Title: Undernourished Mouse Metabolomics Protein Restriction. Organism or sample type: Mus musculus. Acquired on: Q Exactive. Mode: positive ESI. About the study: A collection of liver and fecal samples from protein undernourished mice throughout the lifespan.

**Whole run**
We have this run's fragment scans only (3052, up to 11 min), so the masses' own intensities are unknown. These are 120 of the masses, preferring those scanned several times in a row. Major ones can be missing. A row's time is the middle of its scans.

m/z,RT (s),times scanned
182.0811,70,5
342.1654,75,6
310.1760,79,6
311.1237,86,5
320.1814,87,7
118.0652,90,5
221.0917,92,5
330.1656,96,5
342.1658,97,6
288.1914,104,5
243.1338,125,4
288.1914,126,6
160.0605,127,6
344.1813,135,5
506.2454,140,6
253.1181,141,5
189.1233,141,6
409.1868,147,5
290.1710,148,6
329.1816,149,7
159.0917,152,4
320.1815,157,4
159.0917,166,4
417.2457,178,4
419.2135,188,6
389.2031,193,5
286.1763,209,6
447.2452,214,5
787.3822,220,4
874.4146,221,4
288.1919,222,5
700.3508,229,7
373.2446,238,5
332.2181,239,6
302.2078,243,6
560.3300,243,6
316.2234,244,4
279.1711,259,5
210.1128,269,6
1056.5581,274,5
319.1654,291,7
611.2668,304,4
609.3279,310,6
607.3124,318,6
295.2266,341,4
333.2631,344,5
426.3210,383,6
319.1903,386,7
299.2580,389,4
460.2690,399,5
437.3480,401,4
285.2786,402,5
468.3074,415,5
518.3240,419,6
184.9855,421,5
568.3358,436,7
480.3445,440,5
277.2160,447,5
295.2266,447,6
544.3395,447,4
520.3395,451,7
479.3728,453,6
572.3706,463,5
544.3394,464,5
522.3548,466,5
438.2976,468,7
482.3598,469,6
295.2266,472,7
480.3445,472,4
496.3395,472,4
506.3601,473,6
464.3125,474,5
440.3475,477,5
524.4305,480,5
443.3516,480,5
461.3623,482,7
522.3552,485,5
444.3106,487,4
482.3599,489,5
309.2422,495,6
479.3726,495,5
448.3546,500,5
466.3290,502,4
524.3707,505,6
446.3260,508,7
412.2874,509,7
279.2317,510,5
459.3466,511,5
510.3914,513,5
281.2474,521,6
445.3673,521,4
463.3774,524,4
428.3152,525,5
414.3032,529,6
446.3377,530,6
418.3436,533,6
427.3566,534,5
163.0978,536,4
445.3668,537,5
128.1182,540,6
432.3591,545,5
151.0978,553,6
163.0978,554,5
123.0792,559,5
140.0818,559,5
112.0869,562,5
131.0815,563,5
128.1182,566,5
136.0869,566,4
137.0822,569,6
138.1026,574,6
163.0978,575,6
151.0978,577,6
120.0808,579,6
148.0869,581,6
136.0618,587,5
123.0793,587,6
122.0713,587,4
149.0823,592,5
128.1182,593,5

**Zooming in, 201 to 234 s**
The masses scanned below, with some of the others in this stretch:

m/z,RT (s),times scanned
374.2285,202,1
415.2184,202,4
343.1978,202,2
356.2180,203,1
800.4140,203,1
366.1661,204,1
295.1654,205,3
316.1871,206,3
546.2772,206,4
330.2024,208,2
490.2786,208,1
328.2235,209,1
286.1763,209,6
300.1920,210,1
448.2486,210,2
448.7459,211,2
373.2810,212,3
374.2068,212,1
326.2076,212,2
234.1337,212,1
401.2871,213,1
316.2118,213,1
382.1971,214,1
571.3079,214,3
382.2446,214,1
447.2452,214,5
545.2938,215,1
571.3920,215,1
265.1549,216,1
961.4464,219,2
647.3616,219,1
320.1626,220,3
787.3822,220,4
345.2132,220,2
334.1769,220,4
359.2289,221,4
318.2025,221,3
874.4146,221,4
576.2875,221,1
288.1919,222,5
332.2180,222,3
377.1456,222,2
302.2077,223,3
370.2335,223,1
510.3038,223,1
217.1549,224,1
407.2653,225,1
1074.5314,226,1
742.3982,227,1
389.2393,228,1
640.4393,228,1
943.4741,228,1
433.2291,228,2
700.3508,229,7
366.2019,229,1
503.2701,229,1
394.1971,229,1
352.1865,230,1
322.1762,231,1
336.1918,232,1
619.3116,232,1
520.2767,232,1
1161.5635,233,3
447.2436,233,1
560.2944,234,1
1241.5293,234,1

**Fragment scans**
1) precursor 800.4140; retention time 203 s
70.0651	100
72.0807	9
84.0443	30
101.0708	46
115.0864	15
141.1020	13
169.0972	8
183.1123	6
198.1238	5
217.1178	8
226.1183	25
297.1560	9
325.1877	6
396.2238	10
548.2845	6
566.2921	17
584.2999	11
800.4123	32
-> Ion formula probably C34H58N9O13+. (p = 0.59).
Annotated peaks: 70.0651 = C4H8N+; 72.0807 = C4H10N+; 84.0443 = C4H6NO+; 101.0708 = C4H9N2O+; 115.0864 = C5H11N2O+; 141.1020 = C7H13N2O+; 169.0972 = C8H13N2O2+; 183.1123 = C9H15N2O2+; 198.1238 = C9H16N3O2+; 217.1178 = C9H17N2O4+; 226.1183 = C10H16N3O3+; 800.4123 = C34H58N9O13+ (precursor)

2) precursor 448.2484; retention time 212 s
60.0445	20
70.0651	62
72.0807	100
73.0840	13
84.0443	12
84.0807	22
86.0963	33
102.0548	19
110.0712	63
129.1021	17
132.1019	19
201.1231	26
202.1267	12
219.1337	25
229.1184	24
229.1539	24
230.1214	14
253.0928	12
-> By mass alone: 132.1019 C6H14NO2+, 129.1021 C6H13N2O+, 110.0712 C5H8N3+, 102.0548 C4H8NO2+, 86.0963 C5H12N+, 84.0807 C5H10N+, 84.0443 C4H6NO+, 72.0807 C4H10N+, 70.0651 C4H8N+, 60.0445 C2H6NO+. Often a marker: 110.0712 (histidine immonium), 86.0963 (leucine or isoleucine immonium), 84.0807 (lysine or pipecolate immonium); isomers are possible.

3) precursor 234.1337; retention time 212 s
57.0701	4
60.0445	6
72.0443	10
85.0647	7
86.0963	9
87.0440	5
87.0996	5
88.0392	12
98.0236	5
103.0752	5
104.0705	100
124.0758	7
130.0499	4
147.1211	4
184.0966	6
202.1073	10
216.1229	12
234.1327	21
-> Tentatively Methyl pantothenate, COC(=O)CCNC(=O)C(O)C(C)(C)CO (C10H19NO5, [M+H]+). (p = 0.64). Likely class: Carboxylic acids and derivatives.
Annotated peaks: 57.0701 = C4H9+; 60.0445 = C2H6NO+; 72.0443 = C3H6NO+; 85.0647 = C5H9O+; 86.0963 = C5H12N+; 87.0440 = C4H7O2+; 88.0392 = C3H6NO2+; 98.0236 = C4H4NO2+; 103.0752 = C5H11O2+; 104.0705 = C4H10NO2+; 124.0758 = C7H10NO+; 130.0499 = C5H8NO3+; 184.0966 = C9H14NO3+; 202.1073 = C9H16NO4+ loss of CH4O; 216.1229 = C10H18NO4+ loss of H2O; 234.1327 = C10H20NO5+ (precursor)
Candidates for C10H19NO5 [M+H]+, with the chance of each: Methyl pantothenate, COC(=O)CCNC(=O)C(O)C(C)(C)CO, p=0.64; none of these, p=0.36

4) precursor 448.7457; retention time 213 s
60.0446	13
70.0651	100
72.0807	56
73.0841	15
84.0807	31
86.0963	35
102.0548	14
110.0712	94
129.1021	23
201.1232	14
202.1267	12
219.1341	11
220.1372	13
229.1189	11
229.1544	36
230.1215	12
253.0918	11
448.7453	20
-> By mass alone: 129.1021 C6H13N2O+, 110.0712 C5H8N3+, 102.0548 C4H8NO2+, 86.0963 C5H12N+, 84.0807 C5H10N+, 72.0807 C4H10N+, 70.0651 C4H8N+, 60.0446 C2H6NO+. Often a marker: 110.0712 (histidine immonium), 86.0963 (leucine or isoleucine immonium), 84.0807 (lysine or pipecolate immonium); isomers are possible.

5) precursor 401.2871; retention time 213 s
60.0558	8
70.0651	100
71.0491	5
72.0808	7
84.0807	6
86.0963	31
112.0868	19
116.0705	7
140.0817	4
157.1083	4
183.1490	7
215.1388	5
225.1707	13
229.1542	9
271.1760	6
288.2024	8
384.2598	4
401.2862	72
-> [M+H]+ of C18H36N6O4; a weak lead is Arg-Ile-Ile, CCC(C)C(NC(=O)C(NC(=O)C(N)CCCN=C(N)N)C(C)CC)C(=O)O or something close to it. (p = 0.52). Likely class: Polypeptides.
Annotated peaks: 70.0651 = C4H8N+; 71.0491 = C4H7O+; 72.0808 = C4H10N+; 84.0807 = C5H10N+; 86.0963 = C5H12N+; 112.0868 = C5H10N3+; 116.0705 = C5H10NO2+; 140.0817 = C6H10N3O+; 157.1083 = C6H13N4O+; 183.1490 = C10H19N2O+; 215.1388 = C10H19N2O3+; 225.1707 = C11H21N4O+; 229.1542 = C11H21N2O3+; 271.1760 = C12H23N4O3+; 288.2024 = C12H26N5O3+; 401.2862 = C18H37N6O4+ (precursor)
Candidates for C18H36N6O4 [M+H]+, with the chance of each: Arg-Ile-Ile, CCC(C)C(NC(=O)C(NC(=O)C(N)CCCN=C(N)N)C(C)CC)C(=O)O, p=0.10; Arg-Leu-Leu, CC(C)CC(NC(=O)C(CC(C)C)NC(=O)C(N)CCCN=C(N)N)C(=O)O, p=0.05; Arg-Leu-Ile, CCC(C)C(NC(=O)C(CC(C)C)NC(=O)C(N)CCCN=C(N)N)C(=O)O, p=0.04; none of these, p=0.81

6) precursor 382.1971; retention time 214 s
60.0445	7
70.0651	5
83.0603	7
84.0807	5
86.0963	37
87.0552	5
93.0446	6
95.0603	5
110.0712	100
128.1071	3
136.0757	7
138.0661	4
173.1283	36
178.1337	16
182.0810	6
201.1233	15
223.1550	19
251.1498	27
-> C18H28N3O6+; most likely C18H27N3O6 as [M+H]+. No structure assigned. (p = 1.00). Likely class: Polypeptides.
Annotated peaks: 60.0445 = C2H6NO+; 70.0651 = C4H8N+; 83.0603 = C4H7N2+; 84.0807 = C5H10N+; 86.0963 = C5H12N+; 87.0552 = C3H7N2O+; 93.0446 = C5H5N2+; 95.0603 = C5H7N2+; 110.0712 = C5H8N3+; 136.0757 = C8H10NO+; 138.0661 = C6H8N3O+; 173.1283 = C8H17N2O2+; 178.1337 = C10H16N3+; 182.0810 = C9H12NO3+; 201.1233 = C9H17N2O3+
Candidates for C18H27N3O6 [M+H]+, with the chance of each: Ser-Ile-Tyr, CCC(C)C(NC(=O)C(N)CO)C(=O)NC(Cc1ccc(O)cc1)C(=O)O, p=0.06; Ser-Leu-Tyr, CC(C)CC(NC(=O)C(N)CO)C(=O)NC(Cc1ccc(O)cc1)C(=O)O, p=0.06; none of these, p=0.88

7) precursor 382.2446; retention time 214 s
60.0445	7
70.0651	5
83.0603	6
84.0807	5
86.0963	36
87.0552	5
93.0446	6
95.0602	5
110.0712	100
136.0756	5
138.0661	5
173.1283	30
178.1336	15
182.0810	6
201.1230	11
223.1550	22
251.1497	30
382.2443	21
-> [M+H]+ of C18H31N5O4; a weak lead is CCC(C)C(NC(=O)C(Cc1cnc[nH]1)NC(=O)C(N)CC(C)C)C(=O)O or something close to it. (p = 0.52). Likely class: Polypeptides.
Annotated peaks: 60.0445 = C2H6NO+; 70.0651 = C4H8N+; 83.0603 = C4H7N2+; 84.0807 = C5H10N+; 86.0963 = C5H12N+; 87.0552 = C3H7N2O+; 93.0446 = C5H5N2+; 95.0602 = C5H7N2+; 110.0712 = C5H8N3+; 136.0756 = C8H10NO+; 138.0661 = C6H8N3O+; 173.1283 = C8H17N2O2+; 178.1336 = C10H16N3+; 182.0810 = C9H12NO3+; 201.1230 = C9H17N2O3+; 223.1550 = C11H19N4O+; 251.1497 = C12H19N4O2+; 382.2443 = C18H32N5O4+ (precursor)

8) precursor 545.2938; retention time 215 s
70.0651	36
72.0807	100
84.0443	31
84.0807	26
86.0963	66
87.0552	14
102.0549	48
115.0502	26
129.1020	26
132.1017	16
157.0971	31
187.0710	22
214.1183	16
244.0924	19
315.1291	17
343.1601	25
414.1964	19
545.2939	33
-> C23H41N6O9+; most likely C23H40N6O9 as [M+H]+. No structure assigned. (p = 0.71).
Annotated peaks: 70.0651 = C4H8N+; 72.0807 = C4H10N+; 84.0443 = C4H6NO+; 84.0807 = C5H10N+; 86.0963 = C5H12N+; 87.0552 = C3H7N2O+; 102.0549 = C4H8NO2+; 115.0502 = C4H7N2O2+; 129.1020 = C6H13N2O+; 132.1017 = C6H14NO2+; 157.0971 = C7H13N2O2+; 187.0710 = C7H11N2O4+; 214.1183 = C9H16N3O3+; 244.0924 = C9H14N3O5+; 315.1291 = C12H19N4O6+; 343.1601 = C14H23N4O6+; 414.1964 = C17H28N5O7+; 545.2939 = C23H41N6O9+ (precursor)

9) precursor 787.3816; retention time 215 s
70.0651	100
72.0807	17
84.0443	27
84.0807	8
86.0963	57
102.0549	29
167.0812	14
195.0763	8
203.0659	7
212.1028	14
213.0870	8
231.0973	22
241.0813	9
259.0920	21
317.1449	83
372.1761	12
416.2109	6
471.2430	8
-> C33H55N8O14+; most likely C33H54N8O14 as [M+H]+. No structure assigned. (p = 0.86). Likely class: Carboxylic acids and derivatives. A better scan would help confirm this.
Annotated peaks: 70.0651 = C4H8N+; 72.0807 = C4H10N+; 84.0443 = C4H6NO+; 84.0807 = C5H10N+; 86.0963 = C5H12N+; 102.0549 = C4H8NO2+; 167.0812 = C8H11N2O2+; 195.0763 = C9H11N2O3+; 203.0659 = C7H11N2O5+; 212.1028 = C9H14N3O3+; 213.0870 = C9H13N2O4+; 231.0973 = C9H15N2O5+; 241.0813 = C10H13N2O5+; 259.0920 = C10H15N2O6+

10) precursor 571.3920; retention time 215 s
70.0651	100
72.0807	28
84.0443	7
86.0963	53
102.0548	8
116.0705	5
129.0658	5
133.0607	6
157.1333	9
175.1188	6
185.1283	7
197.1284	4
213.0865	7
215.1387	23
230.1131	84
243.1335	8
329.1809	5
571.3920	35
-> Ion formula probably C30H55N2O8+. This spectrum alone may not be enough to confirm it. (p = 0.68).
Annotated peaks: 70.0651 = C4H8N+; 72.0807 = C4H10N+; 84.0443 = C4H6NO+; 86.0963 = C5H12N+; 102.0548 = C4H8NO2+; 116.0705 = C5H10NO2+; 129.0658 = C5H9N2O2+; 133.0607 = C4H9N2O3+; 157.1333 = C8H17N2O+; 185.1283 = C9H17N2O2+; 213.0865 = C9H13N2O4+; 215.1387 = C10H19N2O3+; 243.1335 = C11H19N2O4+; 571.3920 = C30H55N2O8+ (precursor)

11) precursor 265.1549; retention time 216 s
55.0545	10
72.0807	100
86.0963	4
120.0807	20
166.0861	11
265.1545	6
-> Likely Valylphenylalanine, CC(C)C(N)C(=O)NC(Cc1ccccc1)C(=O)O or a close isomer (C14H20N2O3, [M+H]+). (p = 0.77). Likely class: Carboxylic acids and derivatives.
Annotated peaks: 55.0545 = C4H7+; 72.0807 = C4H10N+; 86.0963 = C5H12N+; 120.0807 = C8H10N+; 166.0861 = C9H12NO2+ loss of C5H9NO; 265.1545 = C14H21N2O3+ (precursor)

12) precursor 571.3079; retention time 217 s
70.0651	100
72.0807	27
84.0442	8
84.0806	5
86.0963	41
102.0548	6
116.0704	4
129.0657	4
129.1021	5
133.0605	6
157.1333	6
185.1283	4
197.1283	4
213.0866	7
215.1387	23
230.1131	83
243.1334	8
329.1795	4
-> Ion formula probably C25H43N6O9+. This spectrum alone may not be enough to confirm it. (p = 0.65).
Annotated peaks: 70.0651 = C4H8N+; 72.0807 = C4H10N+; 84.0442 = C4H6NO+; 84.0806 = C5H10N+; 86.0963 = C5H12N+; 102.0548 = C4H8NO2+; 129.0657 = C5H9N2O2+; 129.1021 = C6H13N2O+; 133.0605 = C4H9N2O3+; 157.1333 = C8H17N2O+; 185.1283 = C9H17N2O2+; 197.1283 = C10H17N2O2+; 213.0866 = C9H13N2O4+; 215.1387 = C10H19N2O3+; 230.1131 = C9H16N3O4+; 243.1334 = C11H19N2O4+; 329.1795 = C13H29O9+

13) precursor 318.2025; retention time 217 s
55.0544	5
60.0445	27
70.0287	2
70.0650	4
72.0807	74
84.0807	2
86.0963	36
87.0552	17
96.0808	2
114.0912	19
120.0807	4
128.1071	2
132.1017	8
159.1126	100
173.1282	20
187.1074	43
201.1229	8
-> C14H28N3O5+; most likely C14H27N3O5 as [M+H]+. No structure assigned. (p = 0.99). Likely class: Carboxylic acids and derivatives.
Annotated peaks: 55.0544 = C4H7+; 60.0445 = C2H6NO+; 72.0807 = C4H10N+; 86.0963 = C5H12N+; 87.0552 = C3H7N2O+; 114.0912 = C6H12NO+; 132.1017 = C6H14NO2+; 159.1126 = C7H15N2O2+; 173.1282 = C8H17N2O2+; 187.1074 = C8H15N2O3+; 201.1229 = C9H17N2O3+
Candidates for C14H27N3O5 [M+H]+, with the chance of each: Ser-Val-Ile, CCC(C)C(NC(=O)C(NC(=O)C(N)CO)C(C)C)C(=O)O, p=0.20; Ser-Val-Leu, CC(C)CC(NC(=O)C(NC(=O)C(N)CO)C(C)C)C(=O)O, p=0.15; Ser-Leu-Val, CC(C)CC(NC(=O)C(N)CO)C(=O)NC(C(=O)O)C(C)C, p=0.07; none of these, p=0.58

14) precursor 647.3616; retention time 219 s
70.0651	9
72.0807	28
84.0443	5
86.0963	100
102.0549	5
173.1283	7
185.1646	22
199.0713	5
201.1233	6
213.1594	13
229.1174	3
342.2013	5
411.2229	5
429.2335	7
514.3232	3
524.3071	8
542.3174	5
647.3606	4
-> C28H51N6O11+; most likely C28H50N6O11 as [M+H]+. No structure assigned. (p = 0.81).
Annotated peaks: 70.0651 = C4H8N+; 72.0807 = C4H10N+; 84.0443 = C4H6NO+; 86.0963 = C5H12N+; 102.0549 = C4H8NO2+; 173.1283 = C8H17N2O2+; 185.1646 = C10H21N2O+; 199.0713 = C8H11N2O4+; 201.1233 = C9H17N2O3+; 213.1594 = C11H21N2O2+; 342.2013 = C16H28N3O5+; 542.3174 = C25H44N5O8+; 647.3606 = C28H51N6O11+ (precursor)

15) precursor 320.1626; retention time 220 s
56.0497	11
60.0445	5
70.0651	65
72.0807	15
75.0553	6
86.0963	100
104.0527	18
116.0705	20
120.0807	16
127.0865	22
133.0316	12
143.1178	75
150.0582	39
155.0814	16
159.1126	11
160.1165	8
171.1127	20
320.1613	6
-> Ion formula probably C16H22N3O4+. (p = 0.72).
Annotated peaks: 56.0497 = C3H6N+; 60.0445 = C2H6NO+; 70.0651 = C4H8N+; 72.0807 = C4H10N+; 75.0553 = C2H7N2O+; 86.0963 = C5H12N+; 116.0705 = C5H10NO2+; 120.0807 = C8H10N+; 127.0865 = C6H11N2O+; 143.1178 = C7H15N2O+; 155.0814 = C7H11N2O2+; 159.1126 = C7H15N2O2+; 171.1127 = C8H15N2O2+; 320.1613 = C16H22N3O4+ (precursor)
Candidates for C16H21N3O4 [M+H]+, with the chance of each: Pro-Gly-Phe, O=C(CNC(=O)C1CCCN1)NC(Cc1ccccc1)C(=O)O, p=0.13; Phe-Pro-Gly, NC(Cc1ccccc1)C(=O)N1CCCC1C(=O)NCC(=O)O, p=0.08; Gly-Pro-Phe, NCC(=O)N1CCCC1C(=O)NC(Cc1ccccc1)C(=O)O, p=0.06; none of these, p=0.73

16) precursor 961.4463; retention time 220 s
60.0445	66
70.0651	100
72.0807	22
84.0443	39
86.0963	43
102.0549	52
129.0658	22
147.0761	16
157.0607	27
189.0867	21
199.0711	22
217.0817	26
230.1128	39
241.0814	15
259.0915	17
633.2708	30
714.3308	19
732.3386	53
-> [M+H]+ of C39H64N10O18; a weak lead is CCC(C)C(NC(=O)C(CCC(=O)O)NC(=O)C(CCC(=O)O)NC(=O)C(CO)NC(=O)C(CO)NC(=O)C(N)CO)C(=O)NC(C(=O)N1CCCC1C(=O)NC(CC(N)=O)C(=O)O)C(C)C or something close to it. (p = 0.52).
Annotated peaks: 60.0445 = C2H6NO+; 70.0651 = C4H8N+; 72.0807 = C4H10N+; 84.0443 = C4H6NO+; 86.0963 = C5H12N+; 102.0549 = C4H8NO2+; 129.0658 = C5H9N2O2+; 147.0761 = C5H11N2O3+; 157.0607 = C6H9N2O3+; 189.0867 = C7H13N2O4+; 199.0711 = C8H11N2O4+; 217.0817 = C8H13N2O5+; 230.1128 = C9H16N3O4+; 241.0814 = C10H13N2O5+; 259.0915 = C10H15N2O6+
Candidates for C39H64N10O18 [M+H]+, with the chance of each: CCC(C)C(NC(=O)C(CCC(=O)O)NC(=O)C(CCC(=O)O)NC(=O)C(CO)NC(=O)C(CO)NC(=O)C(N)CO)C(=O)NC(C(=O)N1CCCC1C(=O)NC(CC(N)=O)C(=O)O)C(C)C, p=0.12; CC(C)CC(NC(=O)C(CCC(=O)O)NC(=O)C(CCC(=O)O)NC(=O)C(CO)NC(=O)C(CO)NC(=O)C(N)CO)C(=O)NC(C(=O)N1CCCC1C(=O)NC(CC(N)=O)C(=O)O)C(C)C (in silico), p=0.03; none of these, p=0.85

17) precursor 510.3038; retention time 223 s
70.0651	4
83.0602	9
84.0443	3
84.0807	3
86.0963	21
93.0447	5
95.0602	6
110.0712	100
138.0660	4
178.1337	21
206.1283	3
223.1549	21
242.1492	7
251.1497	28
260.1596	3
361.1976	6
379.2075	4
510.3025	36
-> C23H40N7O6+; most likely C23H39N7O6 as [M+H]+. No structure assigned. (p = 0.75).
Annotated peaks: 70.0651 = C4H8N+; 83.0602 = C4H7N2+; 86.0963 = C5H12N+; 93.0447 = C5H5N2+; 95.0602 = C5H7N2+; 110.0712 = C5H8N3+; 138.0660 = C6H8N3O+; 178.1337 = C10H16N3+; 223.1549 = C11H19N4O+; 242.1492 = C11H20N3O3+; 251.1497 = C12H19N4O2+; 361.1976 = C17H25N6O3+; 510.3025 = C23H40N7O6+ (precursor)

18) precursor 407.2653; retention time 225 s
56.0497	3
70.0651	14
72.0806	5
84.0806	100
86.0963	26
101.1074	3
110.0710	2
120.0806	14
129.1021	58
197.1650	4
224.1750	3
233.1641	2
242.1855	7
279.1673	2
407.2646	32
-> C21H35N4O4+; most likely C21H34N4O4 as [M+H]+. No structure assigned. (p = 0.99). Likely class: Polypeptides.
Annotated peaks: 70.0651 = C4H8N+; 72.0806 = C4H10N+; 84.0806 = C5H10N+; 86.0963 = C5H12N+; 120.0806 = C8H10N+; 129.1021 = C6H13N2O+; 242.1855 = C12H24N3O2+; 407.2646 = C21H35N4O4+ (precursor)
Candidates for C21H34N4O4 [M+H]+, with the chance of each: Lys-Leu-Phe, CC(C)CC(NC(=O)C(N)CCCCN)C(=O)NC(Cc1ccccc1)C(=O)O, p=0.17; Lys-Ile-Phe, CCC(C)C(NC(=O)C(N)CCCCN)C(=O)NC(Cc1ccccc1)C(=O)O, p=0.12; Leu-Lys-Phe, CC(C)CC(N)C(=O)NC(CCCCN)C(=O)NC(Cc1ccccc1)C(=O)O, p=0.05; none of these, p=0.66

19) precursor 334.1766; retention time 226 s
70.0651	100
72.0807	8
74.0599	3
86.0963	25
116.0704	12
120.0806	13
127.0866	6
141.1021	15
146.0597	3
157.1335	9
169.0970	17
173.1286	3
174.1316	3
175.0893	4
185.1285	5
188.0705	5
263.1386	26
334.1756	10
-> [M+H]+ of C17H23N3O4; a weak lead is Ala-Phe-Pro, CC(N)C(=O)NC(Cc1ccccc1)C(=O)N1CCCC1C(=O)O or something close to it. (p = 0.52).
Annotated peaks: 70.0651 = C4H8N+; 72.0807 = C4H10N+; 86.0963 = C5H12N+; 116.0704 = C5H10NO2+; 120.0806 = C8H10N+; 127.0866 = C6H11N2O+; 141.1021 = C7H13N2O+; 157.1335 = C8H17N2O+; 169.0970 = C8H13N2O2+; 185.1285 = C9H17N2O2+; 188.0705 = C11H10NO2+; 263.1386 = C14H19N2O3+ loss of C3H5NO; 334.1756 = C17H24N3O4+ (precursor)
Candidates for C17H23N3O4 [M+H]+, with the chance of each: Ala-Phe-Pro, CC(N)C(=O)NC(Cc1ccccc1)C(=O)N1CCCC1C(=O)O, p=0.26; Ala-Pro-Phe, CC(N)C(=O)N1CCCC1C(=O)NC(Cc1ccccc1)C(=O)O, p=0.22; none of these, p=0.52

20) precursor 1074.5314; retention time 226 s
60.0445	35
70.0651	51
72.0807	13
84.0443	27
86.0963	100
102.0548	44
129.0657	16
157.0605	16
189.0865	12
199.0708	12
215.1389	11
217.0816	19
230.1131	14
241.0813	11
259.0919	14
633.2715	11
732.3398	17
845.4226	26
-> By mass alone: 157.0605 C6H9N2O3+, 129.0657 C5H9N2O2+, 102.0548 C4H8NO2+, 86.0963 C5H12N+, 84.0443 C4H6NO+, 72.0807 C4H10N+, 70.0651 C4H8N+, 60.0445 C2H6NO+. Often a marker: 86.0963 (leucine or isoleucine immonium), 84.0443 (glutamate or glutamine fragment), 70.0651 (proline immonium); isomers are possible.

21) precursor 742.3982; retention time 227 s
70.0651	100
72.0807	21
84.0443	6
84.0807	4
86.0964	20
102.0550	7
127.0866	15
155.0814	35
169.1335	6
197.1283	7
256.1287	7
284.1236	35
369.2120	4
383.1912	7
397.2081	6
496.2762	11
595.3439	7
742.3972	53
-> [M+H]+ of C33H55N7O12; a weak lead is CCC(C)C(NC(=O)C(CCC(=O)O)NC(=O)CNC(=O)C1CCCN1C(=O)C(N)C(C)C)C(=O)NC(C(=O)NC(CCC(=O)O)C(=O)O)C(C)C or something close to it. (p = 0.51).
Annotated peaks: 70.0651 = C4H8N+; 72.0807 = C4H10N+; 84.0443 = C4H6NO+; 86.0964 = C5H12N+; 102.0550 = C4H8NO2+; 127.0866 = C6H11N2O+; 155.0814 = C7H11N2O2+; 169.1335 = C9H17N2O+; 197.1283 = C10H17N2O2+; 256.1287 = C11H18N3O4+; 284.1236 = C12H18N3O5+; 397.2081 = C18H29N4O6+; 742.3972 = C33H56N7O12+ (precursor)
Candidates for C33H55N7O12 [M+H]+, with the chance of each: CCC(C)C(NC(=O)C(CCC(=O)O)NC(=O)CNC(=O)C1CCCN1C(=O)C(N)C(C)C)C(=O)NC(C(=O)NC(CCC(=O)O)C(=O)O)C(C)C, p=0.43; CC(C)CC(NC(=O)C(CCC(=O)O)NC(=O)CNC(=O)C1CCCN1C(=O)C(N)C(C)C)C(=O)NC(C(=O)NC(CCC(=O)O)C(=O)O)C(C)C (in silico), p=0.03; none of these, p=0.54

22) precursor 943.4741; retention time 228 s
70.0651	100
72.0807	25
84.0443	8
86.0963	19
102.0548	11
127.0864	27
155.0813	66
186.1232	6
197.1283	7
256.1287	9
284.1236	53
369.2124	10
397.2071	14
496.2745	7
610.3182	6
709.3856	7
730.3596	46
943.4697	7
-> C40H67N10O16+; most likely C40H66N10O16 as [M+H]+. No structure assigned. (p = 0.72).
Annotated peaks: 70.0651 = C4H8N+; 72.0807 = C4H10N+; 84.0443 = C4H6NO+; 86.0963 = C5H12N+; 102.0548 = C4H8NO2+; 127.0864 = C6H11N2O+; 155.0813 = C7H11N2O2+; 186.1232 = C8H16N3O2+; 197.1283 = C10H17N2O2+; 256.1287 = C11H18N3O4+; 284.1236 = C12H18N3O5+; 943.4697 = C40H67N10O16+ (precursor)

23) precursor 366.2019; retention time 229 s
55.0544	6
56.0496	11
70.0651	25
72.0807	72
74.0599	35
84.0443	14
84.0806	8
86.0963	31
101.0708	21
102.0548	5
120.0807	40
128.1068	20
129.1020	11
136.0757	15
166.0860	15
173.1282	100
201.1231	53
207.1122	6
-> [M+H]+ of C18H27N3O5; a weak lead is Thr-Val-Phe, CC(C)C(NC(=O)C(N)C(C)O)C(=O)NC(Cc1ccccc1)C(=O)O or something close to it. (p = 0.59). Likely class: Polypeptides.
Annotated peaks: 55.0544 = C4H7+; 56.0496 = C3H6N+; 70.0651 = C4H8N+; 72.0807 = C4H10N+; 74.0599 = C3H8NO+; 84.0443 = C4H6NO+; 84.0806 = C5H10N+; 86.0963 = C5H12N+; 101.0708 = C4H9N2O+; 102.0548 = C4H8NO2+; 120.0807 = C8H10N+; 128.1068 = C7H14NO+; 129.1020 = C6H13N2O+; 136.0757 = C8H10NO+; 166.0860 = C9H12NO2+; 173.1282 = C8H17N2O2+; 201.1231 = C9H17N2O3+; 207.1122 = C11H15N2O2+

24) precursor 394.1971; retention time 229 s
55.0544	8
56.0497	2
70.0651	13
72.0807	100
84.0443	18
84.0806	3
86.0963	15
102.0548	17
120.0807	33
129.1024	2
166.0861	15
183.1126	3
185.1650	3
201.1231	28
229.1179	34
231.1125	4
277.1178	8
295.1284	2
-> Likely Val-Glu-Phe, CC(C)C(N)C(=O)NC(CCC(=O)O)C(=O)NC(Cc1ccccc1)C(=O)O or a close isomer (C19H27N3O6, [M+H]+). (p = 0.71). Likely class: Carboxylic acids and derivatives.
Annotated peaks: 55.0544 = C4H7+; 70.0651 = C4H8N+; 72.0807 = C4H10N+; 84.0443 = C4H6NO+; 86.0963 = C5H12N+; 102.0548 = C4H8NO2+; 120.0807 = C8H10N+; 166.0861 = C9H12NO2+; 201.1231 = C9H17N2O3+; 229.1179 = C10H17N2O4+; 231.1125 = C13H15N2O2+; 277.1178 = C14H17N2O4+

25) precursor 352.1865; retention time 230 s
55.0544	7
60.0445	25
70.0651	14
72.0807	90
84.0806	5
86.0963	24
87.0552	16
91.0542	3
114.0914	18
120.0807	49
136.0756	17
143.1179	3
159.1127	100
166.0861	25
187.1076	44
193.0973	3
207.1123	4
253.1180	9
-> [M+H]+ of C17H25N3O5; a weak lead is Val-Ser-Phe, CC(C)C(N)C(=O)NC(CO)C(=O)NC(Cc1ccccc1)C(=O)O or something close to it. (p = 0.69). Likely class: Polypeptides.
Annotated peaks: 55.0544 = C4H7+; 60.0445 = C2H6NO+; 70.0651 = C4H8N+; 72.0807 = C4H10N+; 84.0806 = C5H10N+; 86.0963 = C5H12N+; 87.0552 = C3H7N2O+; 114.0914 = C6H12NO+; 120.0807 = C8H10N+; 136.0756 = C8H10NO+; 159.1127 = C7H15N2O2+; 166.0861 = C9H12NO2+; 187.1076 = C8H15N2O3+; 253.1180 = C12H17N2O4+ loss of C5H9NO

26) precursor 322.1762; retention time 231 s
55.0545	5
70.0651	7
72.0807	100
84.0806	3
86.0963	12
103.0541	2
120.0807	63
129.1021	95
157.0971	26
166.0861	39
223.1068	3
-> [M+H]+ of C16H23N3O4; a weak lead is Val-Gly-Phe, CC(C)C(N)C(=O)NCC(=O)NC(Cc1ccccc1)C(=O)O or something close to it. (p = 0.68). Likely class: Polypeptides.
Annotated peaks: 55.0545 = C4H7+; 70.0651 = C4H8N+; 72.0807 = C4H10N+; 86.0963 = C5H12N+; 120.0807 = C8H10N+; 129.1021 = C6H13N2O+; 157.0971 = C7H13N2O2+; 166.0861 = C9H12NO2+

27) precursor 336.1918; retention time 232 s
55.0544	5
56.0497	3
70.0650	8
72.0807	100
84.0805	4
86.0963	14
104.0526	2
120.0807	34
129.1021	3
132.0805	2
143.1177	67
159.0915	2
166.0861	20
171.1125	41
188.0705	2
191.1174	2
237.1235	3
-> [M+H]+ of C17H25N3O4; a weak lead is Ala-Val-Phe, CC(N)C(=O)NC(C(=O)NC(Cc1ccccc1)C(=O)O)C(C)C or something close to it. (p = 0.53). Likely class: Polypeptides.
Annotated peaks: 55.0544 = C4H7+; 70.0650 = C4H8N+; 72.0807 = C4H10N+; 86.0963 = C5H12N+; 120.0807 = C8H10N+; 143.1177 = C7H15N2O+; 166.0861 = C9H12NO2+; 171.1125 = C8H15N2O2+
Candidates for C17H25N3O4 [M+H]+, with the chance of each: Ala-Val-Phe, CC(N)C(=O)NC(C(=O)NC(Cc1ccccc1)C(=O)O)C(C)C, p=0.25; Val-Ala-Phe, CC(NC(=O)C(N)C(C)C)C(=O)NC(Cc1ccccc1)C(=O)O, p=0.07; none of these, p=0.68

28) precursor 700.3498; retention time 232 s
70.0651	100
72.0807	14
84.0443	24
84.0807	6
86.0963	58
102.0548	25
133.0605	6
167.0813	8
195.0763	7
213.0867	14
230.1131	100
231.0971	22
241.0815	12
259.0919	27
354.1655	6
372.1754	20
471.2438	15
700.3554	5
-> [M+H]+ of C30H49N7O12; a weak lead is CCC(C)C(NC(=O)C(CCC(=O)O)NC(=O)C(N)CCC(=O)O)C(=O)NC(C(=O)N1CCCC1C(=O)NC(CC(N)=O)C(=O)O)C(C)C or something close to it. (p = 0.54).
Annotated peaks: 70.0651 = C4H8N+; 72.0807 = C4H10N+; 84.0443 = C4H6NO+; 84.0807 = C5H10N+; 86.0963 = C5H12N+; 102.0548 = C4H8NO2+; 133.0605 = C4H9N2O3+; 167.0813 = C8H11N2O2+; 195.0763 = C9H11N2O3+; 213.0867 = C9H13N2O4+; 230.1131 = C9H16N3O4+; 231.0971 = C9H15N2O5+; 241.0815 = C10H13N2O5+; 259.0919 = C10H15N2O6+; 700.3554 = C30H50N7O12+ (precursor)

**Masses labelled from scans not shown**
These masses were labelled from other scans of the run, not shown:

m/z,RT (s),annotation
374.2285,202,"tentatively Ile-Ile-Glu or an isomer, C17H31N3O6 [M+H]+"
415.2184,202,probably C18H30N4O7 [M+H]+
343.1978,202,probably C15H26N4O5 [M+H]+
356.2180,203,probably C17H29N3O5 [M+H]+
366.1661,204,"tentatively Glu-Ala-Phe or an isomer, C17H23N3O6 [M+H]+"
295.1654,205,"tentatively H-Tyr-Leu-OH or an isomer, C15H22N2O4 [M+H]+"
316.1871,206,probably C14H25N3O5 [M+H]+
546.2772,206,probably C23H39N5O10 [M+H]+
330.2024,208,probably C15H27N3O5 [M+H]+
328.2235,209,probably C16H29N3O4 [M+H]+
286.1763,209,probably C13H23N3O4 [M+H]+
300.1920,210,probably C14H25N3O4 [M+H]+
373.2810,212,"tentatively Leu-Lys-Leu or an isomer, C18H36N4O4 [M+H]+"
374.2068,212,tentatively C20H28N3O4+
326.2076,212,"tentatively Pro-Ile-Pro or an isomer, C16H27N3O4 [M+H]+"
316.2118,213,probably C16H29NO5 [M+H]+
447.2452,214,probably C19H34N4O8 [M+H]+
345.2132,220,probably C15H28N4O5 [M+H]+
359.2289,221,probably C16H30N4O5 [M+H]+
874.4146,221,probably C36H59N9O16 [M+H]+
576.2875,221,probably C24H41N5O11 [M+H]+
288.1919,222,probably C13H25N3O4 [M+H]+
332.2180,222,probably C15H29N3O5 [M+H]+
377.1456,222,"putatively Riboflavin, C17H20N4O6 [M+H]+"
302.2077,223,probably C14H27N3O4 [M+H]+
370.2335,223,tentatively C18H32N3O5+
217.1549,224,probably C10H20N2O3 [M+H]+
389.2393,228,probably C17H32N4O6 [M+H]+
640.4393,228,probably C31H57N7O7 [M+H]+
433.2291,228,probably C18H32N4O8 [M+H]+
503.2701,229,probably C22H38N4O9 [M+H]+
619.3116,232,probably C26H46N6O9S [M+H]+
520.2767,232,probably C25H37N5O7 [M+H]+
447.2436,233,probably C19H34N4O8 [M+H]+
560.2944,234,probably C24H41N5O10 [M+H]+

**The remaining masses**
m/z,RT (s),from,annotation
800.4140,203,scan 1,tentatively C34H58N9O13+
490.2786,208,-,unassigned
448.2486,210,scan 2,unassigned
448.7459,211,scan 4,unassigned
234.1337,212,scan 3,"tentatively Methyl pantothenate, C10H19NO5 [M+H]+"
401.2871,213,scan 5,"tentatively Arg-Ile-Ile or an isomer, C18H36N6O4 [M+H]+"
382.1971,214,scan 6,probably C18H27N3O6 [M+H]+
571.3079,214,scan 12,tentatively C25H43N6O9+
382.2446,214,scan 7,"tentatively CCC(C)C(NC(=O)C(Cc1cnc[nH]1)NC(=O)C(N)CC(C)C)C(=O)O or an isomer, C18H31N5O4 [M+H]+"
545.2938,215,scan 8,probably C23H40N6O9 [M+H]+
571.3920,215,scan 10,tentatively C30H55N2O8+
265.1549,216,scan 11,"likely Valylphenylalanine or an isomer, C14H20N2O3 [M+H]+"
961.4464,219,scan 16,"tentatively CCC(C)C(NC(=O)C(CCC(=O)O)NC(=O)C(CCC(=O)O)NC(=O)C(CO)NC(=O)C(CO)NC(=O)C(N)CO)C(=O)NC(C(=O)N1CCCC1C(=O)NC(CC(N)=O)C(=O)O)C(C)C or an isomer, C39H64N10O18 [M+H]+"
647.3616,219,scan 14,probably C28H50N6O11 [M+H]+
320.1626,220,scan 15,tentatively C16H22N3O4+
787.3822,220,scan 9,probably C33H54N8O14 [M+H]+
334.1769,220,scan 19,"tentatively Ala-Phe-Pro or an isomer, C17H23N3O4 [M+H]+"
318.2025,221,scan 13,probably C14H27N3O5 [M+H]+
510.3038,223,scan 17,probably C23H39N7O6 [M+H]+
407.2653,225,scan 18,probably C21H34N4O4 [M+H]+
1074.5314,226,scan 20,unassigned
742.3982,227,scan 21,"tentatively CCC(C)C(NC(=O)C(CCC(=O)O)NC(=O)CNC(=O)C1CCCN1C(=O)C(N)C(C)C)C(=O)NC(C(=O)NC(CCC(=O)O)C(=O)O)C(C)C or an isomer, C33H55N7O12 [M+H]+"
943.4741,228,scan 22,probably C40H66N10O16 [M+H]+
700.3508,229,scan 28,"tentatively CCC(C)C(NC(=O)C(CCC(=O)O)NC(=O)C(N)CCC(=O)O)C(=O)NC(C(=O)N1CCCC1C(=O)NC(CC(N)=O)C(=O)O)C(C)C or an isomer, C30H49N7O12 [M+H]+"
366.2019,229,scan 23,"tentatively Thr-Val-Phe or an isomer, C18H27N3O5 [M+H]+"
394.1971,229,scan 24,"likely Val-Glu-Phe or an isomer, C19H27N3O6 [M+H]+"
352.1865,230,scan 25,"tentatively Val-Ser-Phe or an isomer, C17H25N3O5 [M+H]+"
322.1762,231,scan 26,"tentatively Val-Gly-Phe or an isomer, C16H23N3O4 [M+H]+"
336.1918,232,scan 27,"tentatively Ala-Val-Phe or an isomer, C17H25N3O4 [M+H]+"
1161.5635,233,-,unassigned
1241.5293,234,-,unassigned